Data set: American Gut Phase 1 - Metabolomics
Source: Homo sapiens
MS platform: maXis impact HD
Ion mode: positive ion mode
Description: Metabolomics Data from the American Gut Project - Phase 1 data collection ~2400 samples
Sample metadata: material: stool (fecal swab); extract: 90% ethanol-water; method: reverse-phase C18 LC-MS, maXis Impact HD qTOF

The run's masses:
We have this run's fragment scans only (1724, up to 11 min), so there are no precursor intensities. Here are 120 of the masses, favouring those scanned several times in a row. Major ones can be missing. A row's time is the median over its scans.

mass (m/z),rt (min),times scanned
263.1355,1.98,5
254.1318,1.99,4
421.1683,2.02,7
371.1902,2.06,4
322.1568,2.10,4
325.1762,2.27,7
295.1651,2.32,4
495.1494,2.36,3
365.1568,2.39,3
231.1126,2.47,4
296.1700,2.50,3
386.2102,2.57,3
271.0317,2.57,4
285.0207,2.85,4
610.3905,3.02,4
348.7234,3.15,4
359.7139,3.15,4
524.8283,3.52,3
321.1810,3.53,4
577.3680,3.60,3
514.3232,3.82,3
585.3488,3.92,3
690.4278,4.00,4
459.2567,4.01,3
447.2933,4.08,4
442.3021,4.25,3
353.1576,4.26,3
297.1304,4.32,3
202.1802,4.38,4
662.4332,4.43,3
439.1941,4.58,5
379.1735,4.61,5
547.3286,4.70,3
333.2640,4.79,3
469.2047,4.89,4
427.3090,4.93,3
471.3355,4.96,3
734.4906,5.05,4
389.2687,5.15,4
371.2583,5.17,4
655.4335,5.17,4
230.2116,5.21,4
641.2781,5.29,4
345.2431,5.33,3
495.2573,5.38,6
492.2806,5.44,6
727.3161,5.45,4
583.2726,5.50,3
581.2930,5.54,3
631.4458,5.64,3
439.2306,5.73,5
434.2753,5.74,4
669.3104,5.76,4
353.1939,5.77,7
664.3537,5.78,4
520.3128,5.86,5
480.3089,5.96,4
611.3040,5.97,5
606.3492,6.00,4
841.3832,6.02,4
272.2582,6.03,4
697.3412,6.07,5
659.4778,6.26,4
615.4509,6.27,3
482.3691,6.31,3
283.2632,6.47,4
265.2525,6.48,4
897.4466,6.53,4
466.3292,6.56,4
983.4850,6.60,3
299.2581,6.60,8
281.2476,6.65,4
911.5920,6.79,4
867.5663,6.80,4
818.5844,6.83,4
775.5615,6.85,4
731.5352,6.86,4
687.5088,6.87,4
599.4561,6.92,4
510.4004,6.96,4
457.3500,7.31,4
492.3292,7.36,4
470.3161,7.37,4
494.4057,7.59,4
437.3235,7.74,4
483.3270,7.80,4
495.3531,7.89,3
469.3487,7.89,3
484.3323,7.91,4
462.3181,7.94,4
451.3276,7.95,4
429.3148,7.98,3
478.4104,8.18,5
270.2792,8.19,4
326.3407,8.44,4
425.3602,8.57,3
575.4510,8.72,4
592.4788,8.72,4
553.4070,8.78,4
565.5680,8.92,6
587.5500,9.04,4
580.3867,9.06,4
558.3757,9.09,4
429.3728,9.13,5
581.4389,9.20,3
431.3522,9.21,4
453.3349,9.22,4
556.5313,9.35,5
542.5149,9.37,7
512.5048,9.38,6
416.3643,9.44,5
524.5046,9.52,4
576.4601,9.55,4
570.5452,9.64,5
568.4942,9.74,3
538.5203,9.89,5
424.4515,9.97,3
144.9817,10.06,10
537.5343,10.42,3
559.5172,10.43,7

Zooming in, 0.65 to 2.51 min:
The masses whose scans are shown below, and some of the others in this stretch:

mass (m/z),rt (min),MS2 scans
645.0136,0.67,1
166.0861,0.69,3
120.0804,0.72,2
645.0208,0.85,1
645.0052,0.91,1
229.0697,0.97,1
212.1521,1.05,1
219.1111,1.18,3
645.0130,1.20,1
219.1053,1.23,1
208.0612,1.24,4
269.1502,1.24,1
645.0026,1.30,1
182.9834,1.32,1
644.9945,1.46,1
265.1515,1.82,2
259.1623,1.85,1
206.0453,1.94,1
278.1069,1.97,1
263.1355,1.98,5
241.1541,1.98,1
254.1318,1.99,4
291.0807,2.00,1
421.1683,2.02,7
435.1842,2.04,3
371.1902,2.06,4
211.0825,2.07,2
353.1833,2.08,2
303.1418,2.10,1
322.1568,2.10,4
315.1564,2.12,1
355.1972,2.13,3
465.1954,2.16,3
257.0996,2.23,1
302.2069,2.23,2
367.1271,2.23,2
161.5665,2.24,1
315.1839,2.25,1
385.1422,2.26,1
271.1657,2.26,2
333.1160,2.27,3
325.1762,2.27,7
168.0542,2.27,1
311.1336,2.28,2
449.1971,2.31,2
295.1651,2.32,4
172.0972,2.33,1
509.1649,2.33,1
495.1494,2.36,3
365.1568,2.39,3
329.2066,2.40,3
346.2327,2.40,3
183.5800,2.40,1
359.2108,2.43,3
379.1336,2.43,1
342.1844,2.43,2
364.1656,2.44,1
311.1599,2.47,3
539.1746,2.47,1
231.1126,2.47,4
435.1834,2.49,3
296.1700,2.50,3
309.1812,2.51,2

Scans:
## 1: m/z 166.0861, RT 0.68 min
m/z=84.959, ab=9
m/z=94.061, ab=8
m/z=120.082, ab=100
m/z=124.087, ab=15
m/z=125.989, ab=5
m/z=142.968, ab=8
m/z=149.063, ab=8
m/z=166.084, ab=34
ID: Likely Phenylalanine, NC(Cc1ccccc1)C(=O)O (C9H11NO2, [M+H]+). Confidence 0.81. Class: Carboxylic acids and derivatives. This scan alone may not settle the call.
Annotated peaks:
- 120.082 = C8H10N+ phenylalanine immonium
- 166.084 = C9H12NO2+ precursor
Ranked candidates for C9H11NO2 [M+H]+:
- Phenylalanine, NC(Cc1ccccc1)C(=O)O (0.81)
- not listed (0.19)

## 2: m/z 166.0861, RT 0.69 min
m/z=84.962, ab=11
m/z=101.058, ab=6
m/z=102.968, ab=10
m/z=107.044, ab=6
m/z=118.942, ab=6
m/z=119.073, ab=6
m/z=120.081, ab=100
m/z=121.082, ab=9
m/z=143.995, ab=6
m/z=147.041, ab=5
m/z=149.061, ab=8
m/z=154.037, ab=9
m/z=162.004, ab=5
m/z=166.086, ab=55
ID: Phenylalanine, NC(Cc1ccccc1)C(=O)O; C9H11NO2, [M+H]+. No standard was run. Confidence 0.92. Class: Carboxylic acids and derivatives. This scan alone may not settle the call.
Annotated peaks:
- 120.081 = C8H10N+ phenylalanine immonium
- 166.086 = C9H12NO2+ precursor
Ranked candidates for C9H11NO2 [M+H]+:
- Phenylalanine, NC(Cc1ccccc1)C(=O)O (0.92)
- not listed (0.08)

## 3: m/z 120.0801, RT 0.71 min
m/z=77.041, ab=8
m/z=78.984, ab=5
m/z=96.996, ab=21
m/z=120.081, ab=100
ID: Tentative composition C8H10N+.

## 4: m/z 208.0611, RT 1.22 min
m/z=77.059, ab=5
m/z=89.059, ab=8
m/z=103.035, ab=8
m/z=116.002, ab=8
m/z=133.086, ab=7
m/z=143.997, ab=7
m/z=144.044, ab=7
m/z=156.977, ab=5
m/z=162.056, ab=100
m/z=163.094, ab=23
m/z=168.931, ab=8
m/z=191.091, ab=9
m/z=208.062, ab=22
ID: Ion formula C10H10NO4+; adduct and structure open. This scan alone may not settle the call.

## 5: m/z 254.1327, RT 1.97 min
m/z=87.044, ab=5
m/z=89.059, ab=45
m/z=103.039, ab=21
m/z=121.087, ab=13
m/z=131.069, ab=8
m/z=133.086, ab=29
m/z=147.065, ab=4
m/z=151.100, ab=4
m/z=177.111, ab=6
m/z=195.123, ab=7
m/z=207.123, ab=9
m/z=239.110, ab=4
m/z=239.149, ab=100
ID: Low-mass fragments fit 103.039 C4H7O3+, 89.059 C4H9O2+. No confident formula. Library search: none.

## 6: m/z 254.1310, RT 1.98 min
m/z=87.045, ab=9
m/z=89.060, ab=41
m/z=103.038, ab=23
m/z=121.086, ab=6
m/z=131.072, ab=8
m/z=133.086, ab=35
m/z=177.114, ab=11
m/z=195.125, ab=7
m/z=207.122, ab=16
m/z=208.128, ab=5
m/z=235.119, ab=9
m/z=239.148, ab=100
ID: No confident formula. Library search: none.

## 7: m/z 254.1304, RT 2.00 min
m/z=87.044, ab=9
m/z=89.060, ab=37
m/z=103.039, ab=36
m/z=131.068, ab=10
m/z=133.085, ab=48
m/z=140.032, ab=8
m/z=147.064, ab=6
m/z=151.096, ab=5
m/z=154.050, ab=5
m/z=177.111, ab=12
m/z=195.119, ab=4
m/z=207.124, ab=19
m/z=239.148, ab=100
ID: No confident formula. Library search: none.

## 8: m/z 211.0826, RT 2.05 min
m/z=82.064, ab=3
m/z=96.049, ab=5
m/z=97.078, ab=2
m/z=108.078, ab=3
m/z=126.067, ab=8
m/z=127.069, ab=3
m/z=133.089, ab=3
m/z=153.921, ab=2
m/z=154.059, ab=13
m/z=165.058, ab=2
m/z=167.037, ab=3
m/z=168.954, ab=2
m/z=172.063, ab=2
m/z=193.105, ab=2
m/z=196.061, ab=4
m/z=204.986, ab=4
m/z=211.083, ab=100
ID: Ion formula C8H11N4O3+; adduct and structure open.

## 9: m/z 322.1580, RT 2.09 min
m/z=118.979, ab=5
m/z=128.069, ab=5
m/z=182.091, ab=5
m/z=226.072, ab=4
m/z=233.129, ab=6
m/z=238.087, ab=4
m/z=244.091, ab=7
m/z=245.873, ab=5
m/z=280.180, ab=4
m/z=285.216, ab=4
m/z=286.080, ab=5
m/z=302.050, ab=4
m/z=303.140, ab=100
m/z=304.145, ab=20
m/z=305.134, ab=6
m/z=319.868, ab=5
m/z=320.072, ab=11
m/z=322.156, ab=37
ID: Formula candidates: C16H24N3O2S+ 0.31. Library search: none.

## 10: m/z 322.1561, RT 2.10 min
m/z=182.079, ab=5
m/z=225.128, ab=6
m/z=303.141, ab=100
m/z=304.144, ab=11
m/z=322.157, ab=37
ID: Tentative composition C19H20N3O2+. This scan alone may not settle the call.

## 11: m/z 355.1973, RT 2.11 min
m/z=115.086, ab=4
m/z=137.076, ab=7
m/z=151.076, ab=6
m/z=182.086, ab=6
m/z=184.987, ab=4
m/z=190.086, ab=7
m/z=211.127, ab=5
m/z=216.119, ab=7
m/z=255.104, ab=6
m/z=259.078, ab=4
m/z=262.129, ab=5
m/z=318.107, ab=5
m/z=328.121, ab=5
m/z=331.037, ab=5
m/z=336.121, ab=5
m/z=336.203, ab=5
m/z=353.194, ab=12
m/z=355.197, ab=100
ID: Low-mass fragments fit 115.086 C5H11N2O+. No confident formula. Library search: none.

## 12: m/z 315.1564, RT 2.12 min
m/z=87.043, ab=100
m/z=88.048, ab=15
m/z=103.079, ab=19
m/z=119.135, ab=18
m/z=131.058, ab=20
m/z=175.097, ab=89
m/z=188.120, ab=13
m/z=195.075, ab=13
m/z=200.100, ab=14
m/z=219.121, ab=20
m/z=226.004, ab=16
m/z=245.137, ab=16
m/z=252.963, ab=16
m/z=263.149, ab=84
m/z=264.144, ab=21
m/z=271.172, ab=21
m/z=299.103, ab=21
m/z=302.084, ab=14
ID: Low-mass fragments fit 87.043 C4H7O2+. No confident formula. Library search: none.

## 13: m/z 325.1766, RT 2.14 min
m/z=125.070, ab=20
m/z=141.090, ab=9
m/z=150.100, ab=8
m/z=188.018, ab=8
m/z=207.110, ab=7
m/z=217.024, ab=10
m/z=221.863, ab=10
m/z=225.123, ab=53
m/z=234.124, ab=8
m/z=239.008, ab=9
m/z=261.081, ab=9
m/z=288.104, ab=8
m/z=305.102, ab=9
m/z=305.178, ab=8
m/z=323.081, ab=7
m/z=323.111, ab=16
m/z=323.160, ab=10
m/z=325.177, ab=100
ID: Tentative composition C16H25N2O5+. This scan alone may not settle the call.

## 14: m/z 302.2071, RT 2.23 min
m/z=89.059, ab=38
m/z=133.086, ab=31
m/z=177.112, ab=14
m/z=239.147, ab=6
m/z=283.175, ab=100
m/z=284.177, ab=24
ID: Probably not a sample metabolite as such: magnesium adduct ion, MgC16H31O2Na+. Confidence 0.53.

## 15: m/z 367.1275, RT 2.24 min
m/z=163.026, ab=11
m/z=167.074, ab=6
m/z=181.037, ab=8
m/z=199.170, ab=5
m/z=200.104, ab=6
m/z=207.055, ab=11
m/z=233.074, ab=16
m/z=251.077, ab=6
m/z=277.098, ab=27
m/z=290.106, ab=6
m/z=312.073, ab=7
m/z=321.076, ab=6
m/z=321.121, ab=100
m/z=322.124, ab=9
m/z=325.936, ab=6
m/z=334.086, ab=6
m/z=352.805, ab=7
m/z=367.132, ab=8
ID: Tentative composition C20H19N2O5+. This scan alone may not settle the call.

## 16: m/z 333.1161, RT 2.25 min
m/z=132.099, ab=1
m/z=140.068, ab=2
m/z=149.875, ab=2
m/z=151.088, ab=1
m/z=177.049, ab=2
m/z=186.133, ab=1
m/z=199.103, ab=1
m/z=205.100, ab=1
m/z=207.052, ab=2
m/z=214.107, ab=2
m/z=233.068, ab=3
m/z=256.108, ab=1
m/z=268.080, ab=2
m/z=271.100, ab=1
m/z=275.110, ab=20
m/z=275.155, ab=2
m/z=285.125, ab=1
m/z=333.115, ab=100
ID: Tentative composition C12H22NaO9+. This scan alone may not settle the call. Confidence 0.87.
Annotated peaks:
- 271.100 = C9H19O9+ (C3H3Na lost)
- 275.110 = C10H20NaO7+ (C2H2O2 lost)
- 333.115 = C12H22NaO9+ precursor

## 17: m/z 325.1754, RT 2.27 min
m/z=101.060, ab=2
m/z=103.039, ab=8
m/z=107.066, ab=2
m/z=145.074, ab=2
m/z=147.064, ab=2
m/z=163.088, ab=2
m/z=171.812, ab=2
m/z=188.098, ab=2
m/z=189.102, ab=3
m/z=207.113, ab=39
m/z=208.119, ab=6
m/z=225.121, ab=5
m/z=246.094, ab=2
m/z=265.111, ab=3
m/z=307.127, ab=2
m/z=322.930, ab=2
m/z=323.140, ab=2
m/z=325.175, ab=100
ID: Tentative composition C16H25N2O5+. Confidence 0.58.
Annotated peaks:
- 101.060 = C5H9O2+
- 103.039 = C4H7O3+
- 189.102 = C11H13N2O+
- 207.113 = C11H15N2O2+
- 325.175 = C16H25N2O5+ precursor

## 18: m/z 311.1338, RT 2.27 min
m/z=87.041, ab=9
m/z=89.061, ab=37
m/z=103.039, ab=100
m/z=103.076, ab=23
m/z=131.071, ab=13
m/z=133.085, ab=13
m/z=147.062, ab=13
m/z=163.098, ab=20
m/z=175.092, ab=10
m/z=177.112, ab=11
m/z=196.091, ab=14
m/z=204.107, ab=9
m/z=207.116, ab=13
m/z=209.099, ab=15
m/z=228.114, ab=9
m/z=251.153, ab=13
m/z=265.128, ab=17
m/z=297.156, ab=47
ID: Tentative composition C12H23O9+.

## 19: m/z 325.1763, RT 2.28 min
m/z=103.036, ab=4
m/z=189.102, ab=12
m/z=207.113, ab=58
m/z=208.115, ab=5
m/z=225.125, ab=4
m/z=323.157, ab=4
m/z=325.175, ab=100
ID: Likely formula C16H24N2O5 ([M+H]+, ion C16H25N2O5+). This scan alone may not settle the call. Confidence 0.72.
Annotated peaks:
- 189.102 = C11H13N2O+
- 207.113 = C11H15N2O2+
- 325.175 = C16H25N2O5+ precursor

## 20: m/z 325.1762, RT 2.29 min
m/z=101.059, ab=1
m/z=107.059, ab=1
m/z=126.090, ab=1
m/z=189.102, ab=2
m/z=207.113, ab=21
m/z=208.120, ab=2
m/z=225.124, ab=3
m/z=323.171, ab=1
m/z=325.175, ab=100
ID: Likely formula C16H24N2O5 ([M+H]+, ion C16H25N2O5+). This scan alone may not settle the call. Confidence 0.70.
Annotated peaks:
- 101.059 = C5H9O2+
- 126.090 = C7H12NO+
- 189.102 = C11H13N2O+
- 207.113 = C11H15N2O2+
- 208.120 = C11H16N2O2+•
- 225.124 = C11H17N2O3+
- 325.175 = C16H25N2O5+ precursor

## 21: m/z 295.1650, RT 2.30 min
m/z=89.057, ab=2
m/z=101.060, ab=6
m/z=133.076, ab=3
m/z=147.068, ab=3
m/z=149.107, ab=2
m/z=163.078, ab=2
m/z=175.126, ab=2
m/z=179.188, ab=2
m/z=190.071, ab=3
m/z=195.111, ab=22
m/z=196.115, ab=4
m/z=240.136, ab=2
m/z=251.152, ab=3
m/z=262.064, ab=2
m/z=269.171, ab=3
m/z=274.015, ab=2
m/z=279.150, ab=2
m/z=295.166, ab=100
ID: Likely formula C15H22N2O4 ([M+H]+, ion C15H23N2O4+). This scan alone may not settle the call. Confidence 0.75.
Annotated peaks:
- 101.060 = C5H9O2+
- 133.076 = C8H9N2+
- 147.068 = C9H9NO+•
- 149.107 = C9H13N2+
- 195.111 = C10H15N2O2+
- 240.136 = C13H20O4+•
- 251.152 = C14H21NO3+•
- 295.166 = C15H23N2O4+ precursor

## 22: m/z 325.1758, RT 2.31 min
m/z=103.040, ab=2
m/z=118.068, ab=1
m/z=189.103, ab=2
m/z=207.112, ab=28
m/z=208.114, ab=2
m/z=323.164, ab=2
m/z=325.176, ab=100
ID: Tentative composition C16H25N2O5+. Confidence 0.59.
Annotated peaks:
- 189.103 = C11H13N2O+
- 207.112 = C11H15N2O2+
- 325.176 = C16H25N2O5+ precursor

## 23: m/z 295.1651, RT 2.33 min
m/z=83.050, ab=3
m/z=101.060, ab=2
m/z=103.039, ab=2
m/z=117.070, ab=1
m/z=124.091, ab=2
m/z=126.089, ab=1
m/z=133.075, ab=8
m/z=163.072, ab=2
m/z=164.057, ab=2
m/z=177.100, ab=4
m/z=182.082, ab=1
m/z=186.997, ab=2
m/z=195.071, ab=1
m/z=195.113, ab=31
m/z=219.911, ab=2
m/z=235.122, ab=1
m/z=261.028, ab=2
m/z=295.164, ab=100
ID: Likely formula C15H22N2O4 ([M+H]+, ion C15H23N2O4+). Confidence 0.82.
Annotated peaks:
- 83.050 = C5H7O+
- 101.060 = C5H9O2+
- 103.039 = C4H7O3+
- 117.070 = C9H9+
- 133.075 = C8H9N2+
- 182.082 = C9H12NO3+
- 195.113 = C10H15N2O2+
- 295.164 = C15H23N2O4+ precursor

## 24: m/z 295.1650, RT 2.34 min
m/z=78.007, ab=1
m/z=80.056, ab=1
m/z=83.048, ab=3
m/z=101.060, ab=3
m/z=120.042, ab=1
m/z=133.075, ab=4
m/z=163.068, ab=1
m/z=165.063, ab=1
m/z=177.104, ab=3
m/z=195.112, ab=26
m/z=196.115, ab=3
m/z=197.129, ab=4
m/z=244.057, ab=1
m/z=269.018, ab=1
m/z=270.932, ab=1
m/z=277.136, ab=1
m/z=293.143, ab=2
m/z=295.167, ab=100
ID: Low-mass fragments fit 133.075 C8H9N2+, 101.060 C5H9O2+. Formula candidates: C15H23N2O4+ 0.28. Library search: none.

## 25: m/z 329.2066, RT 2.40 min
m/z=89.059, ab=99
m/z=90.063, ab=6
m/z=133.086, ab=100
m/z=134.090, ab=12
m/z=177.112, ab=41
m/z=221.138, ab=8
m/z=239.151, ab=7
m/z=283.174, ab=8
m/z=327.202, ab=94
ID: Low-mass fragments fit 133.086 C6H13O3+, 89.059 C4H9O2+. No confident formula. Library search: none.

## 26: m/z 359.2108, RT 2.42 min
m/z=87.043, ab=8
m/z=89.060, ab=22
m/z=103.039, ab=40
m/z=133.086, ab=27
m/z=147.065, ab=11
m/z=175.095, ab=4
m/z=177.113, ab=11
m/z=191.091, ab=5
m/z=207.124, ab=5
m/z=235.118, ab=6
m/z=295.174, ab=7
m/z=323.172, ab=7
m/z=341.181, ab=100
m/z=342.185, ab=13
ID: Probably not a sample metabolite as such: magnesium adduct ion, MgC17H35O4S+. Confidence 0.81.

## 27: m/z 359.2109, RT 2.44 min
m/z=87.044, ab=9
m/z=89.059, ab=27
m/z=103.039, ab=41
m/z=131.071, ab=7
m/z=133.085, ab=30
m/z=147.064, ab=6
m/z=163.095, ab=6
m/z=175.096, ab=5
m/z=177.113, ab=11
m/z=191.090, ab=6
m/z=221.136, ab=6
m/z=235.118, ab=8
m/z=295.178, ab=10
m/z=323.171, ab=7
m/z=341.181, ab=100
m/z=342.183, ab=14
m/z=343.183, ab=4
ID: Probably not a sample metabolite as such: magnesium adduct ion, MgC17H35O4S+. Confidence 0.81.

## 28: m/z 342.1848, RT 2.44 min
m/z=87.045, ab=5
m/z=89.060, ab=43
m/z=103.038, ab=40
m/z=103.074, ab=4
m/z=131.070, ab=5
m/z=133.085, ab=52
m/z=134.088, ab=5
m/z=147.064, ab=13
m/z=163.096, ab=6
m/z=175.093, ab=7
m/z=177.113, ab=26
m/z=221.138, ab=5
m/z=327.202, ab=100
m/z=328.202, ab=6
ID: Probably not a sample metabolite as such: magnesium adduct ion, MgC18H28N3S+. Confidence 0.64.

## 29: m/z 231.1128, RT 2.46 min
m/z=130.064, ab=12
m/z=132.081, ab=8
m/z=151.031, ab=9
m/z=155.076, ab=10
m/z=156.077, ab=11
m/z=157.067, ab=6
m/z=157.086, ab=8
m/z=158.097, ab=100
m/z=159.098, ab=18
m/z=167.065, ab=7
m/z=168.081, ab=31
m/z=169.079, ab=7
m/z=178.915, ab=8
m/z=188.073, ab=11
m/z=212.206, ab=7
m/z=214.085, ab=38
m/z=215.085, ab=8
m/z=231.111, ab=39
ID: Likely Tetrahydroharman-3-carboxylic acid, CC1NC(C(=O)O)Cc2c1[nH]c1ccccc21 (C13H14N2O2, [M+H]+). Confidence 0.80. Class: Harmala alkaloids. This scan alone may not settle the call.
Annotated peaks:
- 130.064 = C9H8N+ indolylmethyl (quinolinium)
- 132.081 = C9H10N+ (C4H5NO2 lost)
- 158.097 = C11H12N+ (C2H3NO2 lost)
- 168.081 = C12H10N+ (CH5NO2 lost)
- 214.085 = C13H12NO2+ (NH3 lost)
- 231.111 = C13H15N2O2+ precursor
Ranked candidates for C13H14N2O2 [M+H]+:
- Tetrahydroharman-3-carboxylic acid, CC1NC(C(=O)O)Cc2c1[nH]c1ccccc21 (0.80)
- not listed (0.20)

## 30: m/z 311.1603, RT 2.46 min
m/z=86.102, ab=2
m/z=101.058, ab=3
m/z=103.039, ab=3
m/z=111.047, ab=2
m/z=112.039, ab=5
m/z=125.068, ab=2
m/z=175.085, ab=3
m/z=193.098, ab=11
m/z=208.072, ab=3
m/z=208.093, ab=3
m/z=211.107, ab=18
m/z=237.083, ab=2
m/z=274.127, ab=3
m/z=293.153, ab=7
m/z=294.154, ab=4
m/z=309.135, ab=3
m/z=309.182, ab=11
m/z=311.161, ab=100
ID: Low-mass fragments fit 112.039 C5H6NO2+, 103.039 C4H7O3+. No confident formula. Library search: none.

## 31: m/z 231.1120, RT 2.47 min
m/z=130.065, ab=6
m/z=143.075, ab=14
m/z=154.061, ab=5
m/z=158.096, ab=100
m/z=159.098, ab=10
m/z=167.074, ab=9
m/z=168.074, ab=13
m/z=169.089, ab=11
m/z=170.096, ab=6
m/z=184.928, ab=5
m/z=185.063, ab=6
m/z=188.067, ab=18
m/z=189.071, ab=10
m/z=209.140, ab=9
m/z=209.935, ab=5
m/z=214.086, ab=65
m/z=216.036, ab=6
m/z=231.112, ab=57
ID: Likely Tetrahydroharman-3-carboxylic acid, CC1NC(C(=O)O)Cc2c1[nH]c1ccccc21 (C13H14N2O2, [M+H]+). Confidence 0.79. Class: Harmala alkaloids. This scan alone may not settle the call.
Annotated peaks:
- 130.065 = C9H8N+ indolylmethyl (quinolinium)
- 158.096 = C11H12N+ (C2H3NO2 lost)
- 169.089 = C12H11N+•
- 170.096 = C12H12N+ (CH3NO2 lost)
- 214.086 = C13H12NO2+ (NH3 lost)
- 231.112 = C13H15N2O2+ precursor
Ranked candidates for C13H14N2O2 [M+H]+:
- Tetrahydroharman-3-carboxylic acid, CC1NC(C(=O)O)Cc2c1[nH]c1ccccc21 (0.79)
- not listed (0.21)

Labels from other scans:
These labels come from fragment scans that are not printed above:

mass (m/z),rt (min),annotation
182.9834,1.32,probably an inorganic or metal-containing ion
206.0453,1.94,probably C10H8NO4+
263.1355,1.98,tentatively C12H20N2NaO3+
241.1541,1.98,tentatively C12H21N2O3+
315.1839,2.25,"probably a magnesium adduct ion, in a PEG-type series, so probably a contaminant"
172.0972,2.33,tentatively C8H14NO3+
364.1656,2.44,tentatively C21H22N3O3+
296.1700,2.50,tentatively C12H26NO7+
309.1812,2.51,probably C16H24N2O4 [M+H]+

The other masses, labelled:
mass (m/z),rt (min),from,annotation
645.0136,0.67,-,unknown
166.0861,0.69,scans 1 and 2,"likely Phenylalanine, C9H11NO2 [M+H]+"
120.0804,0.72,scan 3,tentatively C8H10N+
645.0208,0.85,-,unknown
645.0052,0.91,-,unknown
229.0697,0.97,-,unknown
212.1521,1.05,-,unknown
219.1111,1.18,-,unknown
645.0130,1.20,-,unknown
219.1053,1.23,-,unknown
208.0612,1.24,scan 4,probably C10H10NO4+
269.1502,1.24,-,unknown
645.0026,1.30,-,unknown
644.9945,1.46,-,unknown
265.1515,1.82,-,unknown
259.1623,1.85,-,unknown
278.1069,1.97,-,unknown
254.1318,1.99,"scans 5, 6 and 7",unknown
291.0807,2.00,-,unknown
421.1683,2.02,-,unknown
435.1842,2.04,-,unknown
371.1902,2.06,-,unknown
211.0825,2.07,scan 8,probably C8H11N4O3+
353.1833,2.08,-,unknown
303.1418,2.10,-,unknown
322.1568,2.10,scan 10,tentatively C19H20N3O2+
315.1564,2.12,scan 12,unknown
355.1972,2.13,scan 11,unknown
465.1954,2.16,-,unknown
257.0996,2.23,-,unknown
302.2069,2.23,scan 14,probably a magnesium adduct ion
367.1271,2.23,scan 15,tentatively C20H19N2O5+
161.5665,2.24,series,"likely a PEG-type polymer or detergent, one of a series with steps of C2H4O"
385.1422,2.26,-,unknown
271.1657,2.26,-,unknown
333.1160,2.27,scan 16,tentatively C12H22NaO9+
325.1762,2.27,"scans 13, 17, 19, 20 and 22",probably C16H24N2O5 [M+H]+
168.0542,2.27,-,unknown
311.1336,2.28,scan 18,tentatively C12H23O9+
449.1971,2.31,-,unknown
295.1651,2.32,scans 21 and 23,probably C15H22N2O4 [M+H]+
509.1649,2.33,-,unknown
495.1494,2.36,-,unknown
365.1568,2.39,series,"likely a PEG-type polymer or detergent, one of a series with steps of C2H4O"
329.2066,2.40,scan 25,unknown
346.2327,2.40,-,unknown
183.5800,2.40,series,"likely a PEG-type polymer or detergent, one of a series with steps of C2H4O"
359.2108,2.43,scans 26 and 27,"probably a magnesium adduct ion, in a PEG-type series, so probably a contaminant"
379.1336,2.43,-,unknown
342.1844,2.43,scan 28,"probably a magnesium adduct ion, in a PEG-type series, so probably a contaminant"
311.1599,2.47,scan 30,unknown
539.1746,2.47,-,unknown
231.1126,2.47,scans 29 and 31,"likely Tetrahydroharman-3-carboxylic acid, C13H14N2O2 [M+H]+"
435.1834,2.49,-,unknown